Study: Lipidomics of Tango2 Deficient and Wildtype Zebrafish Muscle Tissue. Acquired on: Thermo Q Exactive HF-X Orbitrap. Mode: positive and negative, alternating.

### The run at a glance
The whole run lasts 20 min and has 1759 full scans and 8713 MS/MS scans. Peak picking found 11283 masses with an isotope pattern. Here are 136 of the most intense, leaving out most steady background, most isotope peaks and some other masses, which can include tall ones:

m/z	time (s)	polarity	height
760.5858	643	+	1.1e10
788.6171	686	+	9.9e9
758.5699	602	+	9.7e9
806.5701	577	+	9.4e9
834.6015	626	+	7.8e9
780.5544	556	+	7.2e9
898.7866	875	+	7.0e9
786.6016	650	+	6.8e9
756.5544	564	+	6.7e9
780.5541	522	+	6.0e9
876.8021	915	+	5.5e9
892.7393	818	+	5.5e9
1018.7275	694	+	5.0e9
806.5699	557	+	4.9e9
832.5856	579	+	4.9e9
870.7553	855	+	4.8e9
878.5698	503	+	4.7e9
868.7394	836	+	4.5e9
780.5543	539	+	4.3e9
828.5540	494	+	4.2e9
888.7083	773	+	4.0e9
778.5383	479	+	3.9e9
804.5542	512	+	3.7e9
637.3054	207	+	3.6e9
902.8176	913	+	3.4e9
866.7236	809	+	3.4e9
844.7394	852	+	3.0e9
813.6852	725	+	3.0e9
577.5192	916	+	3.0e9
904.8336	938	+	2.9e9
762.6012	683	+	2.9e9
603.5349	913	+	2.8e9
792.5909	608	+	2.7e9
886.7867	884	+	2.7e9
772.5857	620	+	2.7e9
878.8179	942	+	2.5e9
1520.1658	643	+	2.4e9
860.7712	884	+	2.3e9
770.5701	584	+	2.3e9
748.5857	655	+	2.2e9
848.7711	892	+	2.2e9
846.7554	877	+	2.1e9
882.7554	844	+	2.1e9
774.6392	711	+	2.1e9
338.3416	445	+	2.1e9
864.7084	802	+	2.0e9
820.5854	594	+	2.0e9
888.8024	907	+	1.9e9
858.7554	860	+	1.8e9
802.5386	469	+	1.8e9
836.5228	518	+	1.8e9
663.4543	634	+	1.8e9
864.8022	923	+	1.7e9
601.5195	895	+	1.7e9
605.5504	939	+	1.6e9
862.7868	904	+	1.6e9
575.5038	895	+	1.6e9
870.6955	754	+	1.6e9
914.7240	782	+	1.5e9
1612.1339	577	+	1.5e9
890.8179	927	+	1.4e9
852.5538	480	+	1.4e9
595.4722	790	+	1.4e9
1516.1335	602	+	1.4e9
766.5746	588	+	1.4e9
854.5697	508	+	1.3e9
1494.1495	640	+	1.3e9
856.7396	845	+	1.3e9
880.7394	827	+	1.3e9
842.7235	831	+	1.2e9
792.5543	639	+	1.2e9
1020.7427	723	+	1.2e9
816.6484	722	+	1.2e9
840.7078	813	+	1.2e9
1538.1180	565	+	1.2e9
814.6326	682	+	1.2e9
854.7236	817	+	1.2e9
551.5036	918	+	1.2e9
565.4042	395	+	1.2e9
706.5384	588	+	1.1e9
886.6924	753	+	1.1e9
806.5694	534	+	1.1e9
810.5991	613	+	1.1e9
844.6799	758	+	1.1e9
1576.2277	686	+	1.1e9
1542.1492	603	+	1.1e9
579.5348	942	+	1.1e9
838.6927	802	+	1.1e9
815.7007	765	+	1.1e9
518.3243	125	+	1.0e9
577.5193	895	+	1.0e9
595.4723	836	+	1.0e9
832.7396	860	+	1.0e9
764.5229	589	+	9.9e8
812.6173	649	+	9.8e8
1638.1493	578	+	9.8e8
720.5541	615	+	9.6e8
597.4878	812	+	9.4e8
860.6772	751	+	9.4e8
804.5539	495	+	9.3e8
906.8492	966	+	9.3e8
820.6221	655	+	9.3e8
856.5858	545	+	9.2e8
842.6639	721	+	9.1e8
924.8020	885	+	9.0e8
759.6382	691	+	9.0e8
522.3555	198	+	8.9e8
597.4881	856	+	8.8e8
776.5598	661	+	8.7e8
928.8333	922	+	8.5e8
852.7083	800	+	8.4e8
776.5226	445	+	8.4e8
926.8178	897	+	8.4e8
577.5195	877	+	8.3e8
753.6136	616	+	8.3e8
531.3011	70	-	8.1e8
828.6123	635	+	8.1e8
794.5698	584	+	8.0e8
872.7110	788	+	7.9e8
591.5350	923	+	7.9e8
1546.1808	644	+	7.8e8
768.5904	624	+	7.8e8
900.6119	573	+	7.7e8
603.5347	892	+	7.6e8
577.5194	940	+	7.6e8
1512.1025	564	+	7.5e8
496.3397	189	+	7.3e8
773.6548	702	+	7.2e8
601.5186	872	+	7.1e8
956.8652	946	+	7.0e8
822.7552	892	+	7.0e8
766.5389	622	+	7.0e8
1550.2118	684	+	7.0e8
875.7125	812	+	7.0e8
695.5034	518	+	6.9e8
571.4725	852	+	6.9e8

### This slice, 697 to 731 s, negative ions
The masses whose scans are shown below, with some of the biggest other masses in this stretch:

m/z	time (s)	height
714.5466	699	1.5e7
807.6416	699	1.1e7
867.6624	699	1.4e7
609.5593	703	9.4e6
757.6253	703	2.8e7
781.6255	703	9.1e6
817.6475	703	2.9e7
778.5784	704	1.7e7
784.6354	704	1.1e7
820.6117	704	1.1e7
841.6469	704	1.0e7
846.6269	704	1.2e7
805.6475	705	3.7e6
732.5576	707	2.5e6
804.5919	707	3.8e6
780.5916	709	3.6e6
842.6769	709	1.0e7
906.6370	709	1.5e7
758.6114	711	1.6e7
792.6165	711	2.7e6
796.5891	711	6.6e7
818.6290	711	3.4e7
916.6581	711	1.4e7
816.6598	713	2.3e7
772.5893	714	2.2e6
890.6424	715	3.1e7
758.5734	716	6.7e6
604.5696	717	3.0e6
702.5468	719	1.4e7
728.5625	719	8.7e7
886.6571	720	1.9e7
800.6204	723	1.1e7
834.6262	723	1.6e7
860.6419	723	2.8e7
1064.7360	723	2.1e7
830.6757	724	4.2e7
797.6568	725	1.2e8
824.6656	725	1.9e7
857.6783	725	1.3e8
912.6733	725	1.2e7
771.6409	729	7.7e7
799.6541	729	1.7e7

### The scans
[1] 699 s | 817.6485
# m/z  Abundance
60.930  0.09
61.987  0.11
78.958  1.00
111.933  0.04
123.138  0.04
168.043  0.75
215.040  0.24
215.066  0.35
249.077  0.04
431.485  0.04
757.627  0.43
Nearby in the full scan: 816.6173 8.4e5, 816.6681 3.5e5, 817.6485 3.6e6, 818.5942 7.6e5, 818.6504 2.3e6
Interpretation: Fragments are those of a sphingomyelin. Mass fits SM 39:1;O2, C44H89N2O6P, as [M+HCOO]-.
Assigned peaks:
757.627 = C43H86N2O6P- loss of C2H4O2
249.077 = C13H13O5-
168.043 = C8H8O4-•

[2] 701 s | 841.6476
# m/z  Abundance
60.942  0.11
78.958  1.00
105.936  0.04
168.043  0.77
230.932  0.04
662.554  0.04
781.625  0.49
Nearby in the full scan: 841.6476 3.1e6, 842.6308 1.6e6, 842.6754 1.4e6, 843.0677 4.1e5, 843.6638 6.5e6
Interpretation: Precursor ion composition C47H90N2O8P-; no structure assigned.
Assigned peaks:
781.625 = C45H86N2O6P- loss of C2H4O2
168.043 = C8H8O4-•

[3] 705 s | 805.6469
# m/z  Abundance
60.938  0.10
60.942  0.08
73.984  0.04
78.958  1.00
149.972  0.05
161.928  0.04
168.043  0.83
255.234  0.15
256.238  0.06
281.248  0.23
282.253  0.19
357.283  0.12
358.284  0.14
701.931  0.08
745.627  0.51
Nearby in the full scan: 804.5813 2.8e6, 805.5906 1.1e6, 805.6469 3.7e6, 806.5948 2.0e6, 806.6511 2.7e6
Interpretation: sphingomyelin; SM 38:0;O2; C43H89N2O6P; [M+HCOO]-.
Assigned peaks:
745.627 = C42H86N2O6P- loss of C2H4O2
255.234 = C16H31O2-
168.043 = C8H8O4-•

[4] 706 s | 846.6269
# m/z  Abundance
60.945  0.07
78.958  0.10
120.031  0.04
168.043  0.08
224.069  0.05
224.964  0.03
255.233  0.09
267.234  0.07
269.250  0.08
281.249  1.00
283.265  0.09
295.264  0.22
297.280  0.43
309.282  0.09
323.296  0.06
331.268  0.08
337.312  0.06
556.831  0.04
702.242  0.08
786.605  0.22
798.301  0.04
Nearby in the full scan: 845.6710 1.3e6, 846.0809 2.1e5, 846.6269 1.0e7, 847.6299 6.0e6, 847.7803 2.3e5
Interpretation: Level 3: PC 18:1_19:0 | C45H88NO8P | [M+HCOO]-.
Assigned peaks:
786.605 = C44H85NO8P- loss of C2H4O2
337.312 = C22H41O2-
323.296 = C21H39O2-
309.282 = C20H37O2-
297.280 = C19H37O2-
283.265 = C18H35O2-
281.249 = C18H33O2-
269.250 = C17H33O2-
267.234 = C17H31O2-
255.233 = C16H31O2-
224.069 = C7H15NO5P-
168.043 = C4H11NO4P-

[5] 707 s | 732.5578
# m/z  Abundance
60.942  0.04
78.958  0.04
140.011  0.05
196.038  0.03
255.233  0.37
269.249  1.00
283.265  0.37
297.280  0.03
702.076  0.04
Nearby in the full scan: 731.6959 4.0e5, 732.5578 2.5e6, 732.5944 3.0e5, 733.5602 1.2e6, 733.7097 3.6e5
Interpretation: Fragments are those of a phosphatidylethanolamine. Mass fits PE 17:0_18:0, C40H80NO8P, as [M-H]-.
Assigned peaks:
283.265 = C18H35O2-
269.249 = C17H33O2-
255.233 = C16H31O2-

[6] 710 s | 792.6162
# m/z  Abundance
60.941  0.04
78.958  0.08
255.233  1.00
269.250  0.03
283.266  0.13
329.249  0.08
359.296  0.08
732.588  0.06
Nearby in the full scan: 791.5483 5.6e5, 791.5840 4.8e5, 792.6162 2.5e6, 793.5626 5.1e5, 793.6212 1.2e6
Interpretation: A weak lead: PC O-34:0, C42H86NO7P, [M+HCOO]-.
Assigned peaks:
359.296 = C24H39O2-
329.249 = C22H33O2-
283.266 = C18H35O2-
255.233 = C16H31O2-

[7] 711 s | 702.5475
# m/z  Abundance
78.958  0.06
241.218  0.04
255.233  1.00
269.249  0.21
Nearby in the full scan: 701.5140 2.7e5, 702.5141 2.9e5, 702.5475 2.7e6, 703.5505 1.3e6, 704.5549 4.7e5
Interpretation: C39H77NO7P-; most likely C39H78NO7P as [M-H]-. No structure assigned. Likely class: Glycerophospholipids.
Assigned peaks:
269.249 = C17H33O2-
255.233 = C16H31O2-

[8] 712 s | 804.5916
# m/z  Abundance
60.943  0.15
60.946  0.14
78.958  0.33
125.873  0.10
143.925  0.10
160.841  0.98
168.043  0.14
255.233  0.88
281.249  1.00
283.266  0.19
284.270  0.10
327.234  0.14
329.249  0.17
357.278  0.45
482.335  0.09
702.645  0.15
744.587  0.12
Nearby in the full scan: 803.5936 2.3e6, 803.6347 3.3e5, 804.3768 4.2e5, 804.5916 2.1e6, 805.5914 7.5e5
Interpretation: Ion formula probably C47H83NO7P-. This spectrum alone may not be enough to confirm it.
Assigned peaks:
744.587 = C46H81O5P-•
329.249 = C22H33O2-
327.234 = C22H31O2-
283.266 = C18H35O2-
281.249 = C18H33O2-
255.233 = C16H31O2-
168.043 = C4H11NO4P-

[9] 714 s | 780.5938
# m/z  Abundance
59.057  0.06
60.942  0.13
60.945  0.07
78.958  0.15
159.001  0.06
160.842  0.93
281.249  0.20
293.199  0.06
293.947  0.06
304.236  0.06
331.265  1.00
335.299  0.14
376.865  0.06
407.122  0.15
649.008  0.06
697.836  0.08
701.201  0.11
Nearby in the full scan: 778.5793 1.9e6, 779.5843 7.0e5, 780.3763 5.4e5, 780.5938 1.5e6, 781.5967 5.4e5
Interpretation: Composition C45H83NO7P-; not identified further. This scan alone may not settle the call.

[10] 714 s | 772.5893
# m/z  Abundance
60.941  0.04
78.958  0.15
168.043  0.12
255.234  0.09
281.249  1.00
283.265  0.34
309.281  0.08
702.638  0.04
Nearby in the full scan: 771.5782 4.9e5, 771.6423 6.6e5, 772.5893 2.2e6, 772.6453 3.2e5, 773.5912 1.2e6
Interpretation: C43H83NO8P-; most likely C43H84NO8P as [M-H]-. No structure assigned. Likely class: Glycerophospholipids.
Assigned peaks:
309.281 = C20H37O2-
283.265 = C18H35O2-
281.249 = C18H33O2-
255.234 = C16H31O2-
168.043 = C8H8O4-•
Structure candidates for C43H84NO8P [M-H]-, most likely first:
PE-NMe2(18:1(11Z)/18:0), CCCCCCC=CCCCCCCCCCC(=O)OCC(COP(=O)(O)OCCN(C)C)OC(=O)CCCCCCCCCCCCCCCCC (0.07)
CCCCCCCCC=CCCCCCCCC(=O)OC(COC(=O)CCCCCCCCCCCCCCCCC)COP(=O)([O-])OC[N+](C)(C)C (0.04)
something else (0.89)

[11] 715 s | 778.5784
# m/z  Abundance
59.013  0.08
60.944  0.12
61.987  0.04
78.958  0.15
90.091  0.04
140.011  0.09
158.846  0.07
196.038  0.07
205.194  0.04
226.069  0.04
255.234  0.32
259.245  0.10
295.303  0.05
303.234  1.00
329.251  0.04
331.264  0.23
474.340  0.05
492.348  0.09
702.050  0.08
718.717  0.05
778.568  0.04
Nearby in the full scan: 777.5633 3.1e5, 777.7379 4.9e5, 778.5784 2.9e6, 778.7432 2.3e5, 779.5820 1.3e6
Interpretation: C45H81NO7P-; most likely C45H82NO7P as [M-H]-. No structure assigned. Likely class: Glycerophospholipids.
Assigned peaks:
492.348 = C25H51NO6P-
331.264 = C22H35O2-
329.251 = C22H33O2-
303.234 = C20H31O2-
295.303 = C20H39O-
259.245 = C19H31-
255.234 = C16H31O2-
196.038 = C5H11NO5P-

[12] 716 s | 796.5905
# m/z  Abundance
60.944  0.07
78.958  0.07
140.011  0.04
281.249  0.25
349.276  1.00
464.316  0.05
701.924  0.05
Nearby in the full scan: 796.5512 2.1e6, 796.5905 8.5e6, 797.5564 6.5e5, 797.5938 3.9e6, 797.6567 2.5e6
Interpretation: C45H83NO8P-; most likely C45H84NO8P as [M-H]-. No structure assigned. Likely class: Glycerophospholipids.
Assigned peaks:
464.316 = C23H47NO6P-
349.276 = C22H37O3-
281.249 = C18H33O2-
78.958 = O3P-
Structure candidates for C45H84NO8P [M-H]-, most likely first:
CCCCCCCCCCCCCCCCC=COC(COC(=O)CCCCCCCCCCc1oc(CCCCC)c(C)c1C)COP(=O)(O)OCCN (in silico) (0.09)
CCCCCCCCCCCCCCCCC=COCC(COP(=O)(O)OCCN)OC(=O)CCCCCCCCCCc1oc(CCCCC)c(C)c1C (in silico) (0.04)
something else (0.87)

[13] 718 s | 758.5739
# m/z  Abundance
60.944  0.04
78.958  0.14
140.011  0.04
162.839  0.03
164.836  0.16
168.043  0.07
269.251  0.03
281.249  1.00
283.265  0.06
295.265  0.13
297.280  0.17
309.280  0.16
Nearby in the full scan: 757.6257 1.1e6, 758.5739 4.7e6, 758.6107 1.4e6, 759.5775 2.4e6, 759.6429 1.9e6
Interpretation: Level 3: PE 37:1 | C42H82NO8P | [M-H]-.
Assigned peaks:
309.280 = C20H37O2-
297.280 = C19H37O2-
295.265 = C19H35O2-
283.265 = C18H35O2-
281.249 = C18H33O2-

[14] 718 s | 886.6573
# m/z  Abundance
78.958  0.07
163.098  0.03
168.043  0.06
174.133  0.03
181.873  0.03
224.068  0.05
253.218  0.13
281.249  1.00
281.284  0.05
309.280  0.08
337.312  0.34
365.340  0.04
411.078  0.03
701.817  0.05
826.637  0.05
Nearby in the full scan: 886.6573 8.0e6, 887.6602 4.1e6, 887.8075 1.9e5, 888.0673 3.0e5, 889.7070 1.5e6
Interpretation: Lipid: PC 18:1_22:1 (C48H92NO8P, [M+HCOO]-).
Assigned peaks:
826.637 = C47H89NO8P- loss of C2H4O2
337.312 = C22H41O2-
309.280 = C20H37O2-
281.249 = C18H33O2-
253.218 = C16H29O2-
168.043 = C4H11NO4P-

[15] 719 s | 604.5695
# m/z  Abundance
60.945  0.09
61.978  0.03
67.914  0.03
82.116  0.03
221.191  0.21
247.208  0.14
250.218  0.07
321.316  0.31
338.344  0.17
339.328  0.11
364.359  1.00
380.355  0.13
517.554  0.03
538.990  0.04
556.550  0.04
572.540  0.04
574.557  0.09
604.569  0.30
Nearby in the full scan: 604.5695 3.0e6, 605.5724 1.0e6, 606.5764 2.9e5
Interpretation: Composition C39H74NO3-; not identified further. Likely class: Sphingolipids.
Assigned peaks:
604.569 = precursor
574.557 = C38H72NO2- loss of CH2O
556.550 = C38H70NO- loss of CH4O2
380.355 = C24H46NO2-
364.359 = C24H46NO-
339.328 = C22H43O2-
338.344 = C22H44NO-
321.316 = C22H41O-
250.218 = C16H28NO-
247.208 = C17H27O-

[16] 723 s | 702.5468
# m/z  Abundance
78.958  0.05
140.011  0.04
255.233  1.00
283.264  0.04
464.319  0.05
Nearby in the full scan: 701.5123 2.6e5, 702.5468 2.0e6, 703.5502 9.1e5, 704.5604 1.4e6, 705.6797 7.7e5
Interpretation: C39H77NO7P-; most likely C39H78NO7P as [M-H]-. No structure assigned. Likely class: Glycerophospholipids.
Assigned peaks:
255.233 = C16H31O2-

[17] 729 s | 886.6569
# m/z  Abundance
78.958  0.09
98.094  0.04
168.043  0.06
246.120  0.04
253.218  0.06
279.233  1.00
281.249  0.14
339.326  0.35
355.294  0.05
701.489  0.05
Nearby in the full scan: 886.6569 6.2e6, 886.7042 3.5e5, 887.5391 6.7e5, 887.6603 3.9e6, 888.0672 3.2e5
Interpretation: C49H93NO10P-; most likely C48H92NO8P as [M+HCOO]-. No structure assigned. Likely class: Glycerophospholipids.
Assigned peaks:
281.249 = C18H33O2-
279.233 = C18H31O2-
253.218 = C16H29O2-
168.043 = C4H11NO4P-

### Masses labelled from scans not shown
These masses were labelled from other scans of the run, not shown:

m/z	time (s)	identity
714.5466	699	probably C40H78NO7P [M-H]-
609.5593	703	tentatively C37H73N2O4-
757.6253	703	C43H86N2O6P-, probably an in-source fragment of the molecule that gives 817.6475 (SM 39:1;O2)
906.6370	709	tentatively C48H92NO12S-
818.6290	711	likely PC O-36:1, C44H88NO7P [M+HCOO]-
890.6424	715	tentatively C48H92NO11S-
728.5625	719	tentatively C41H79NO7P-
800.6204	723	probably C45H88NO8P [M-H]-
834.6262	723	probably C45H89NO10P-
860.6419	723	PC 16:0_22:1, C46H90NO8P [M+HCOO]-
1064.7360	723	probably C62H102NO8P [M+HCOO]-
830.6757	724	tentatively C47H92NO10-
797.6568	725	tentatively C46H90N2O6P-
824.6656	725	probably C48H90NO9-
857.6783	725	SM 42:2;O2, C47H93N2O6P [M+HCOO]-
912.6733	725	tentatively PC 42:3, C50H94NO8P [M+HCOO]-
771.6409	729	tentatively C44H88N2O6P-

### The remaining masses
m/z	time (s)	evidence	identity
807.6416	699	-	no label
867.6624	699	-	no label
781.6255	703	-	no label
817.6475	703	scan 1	SM 39:1;O2, C44H89N2O6P [M+HCOO]-
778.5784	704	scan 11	probably C45H82NO7P [M-H]-
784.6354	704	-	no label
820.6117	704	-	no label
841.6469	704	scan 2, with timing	C47H90N2O8P-, though it may just be [M-H+CH3COONa]- of the molecule that gives 805.6475 (SM 38:0;O2)
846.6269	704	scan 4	PC 18:1_19:0, C45H88NO8P [M+HCOO]-
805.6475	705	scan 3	SM 38:0;O2, C43H89N2O6P [M+HCOO]-
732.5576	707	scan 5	PE 17:0_18:0, C40H80NO8P [M-H]-
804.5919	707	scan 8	tentatively C47H83NO7P-
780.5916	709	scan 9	probably C45H83NO7P-
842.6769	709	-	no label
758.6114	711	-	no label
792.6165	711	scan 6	tentatively PC O-34:0, C42H86NO7P [M+HCOO]-
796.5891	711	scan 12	probably C45H84NO8P [M-H]-
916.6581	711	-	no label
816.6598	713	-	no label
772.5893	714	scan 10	probably C43H84NO8P [M-H]-
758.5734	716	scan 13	PE 37:1, C42H82NO8P [M-H]-
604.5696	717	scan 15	C39H74NO3-
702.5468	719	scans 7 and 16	probably C39H78NO7P [M-H]-
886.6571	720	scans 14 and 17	PC 18:1_22:1, C48H92NO8P [M+HCOO]-
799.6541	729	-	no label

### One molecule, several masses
- At 703 s, 2 masses probably come from one molecule, SM 39:1;O2 (C44H89N2O6P): 817.6475 [M+HCOO]- and 757.6253 fragment.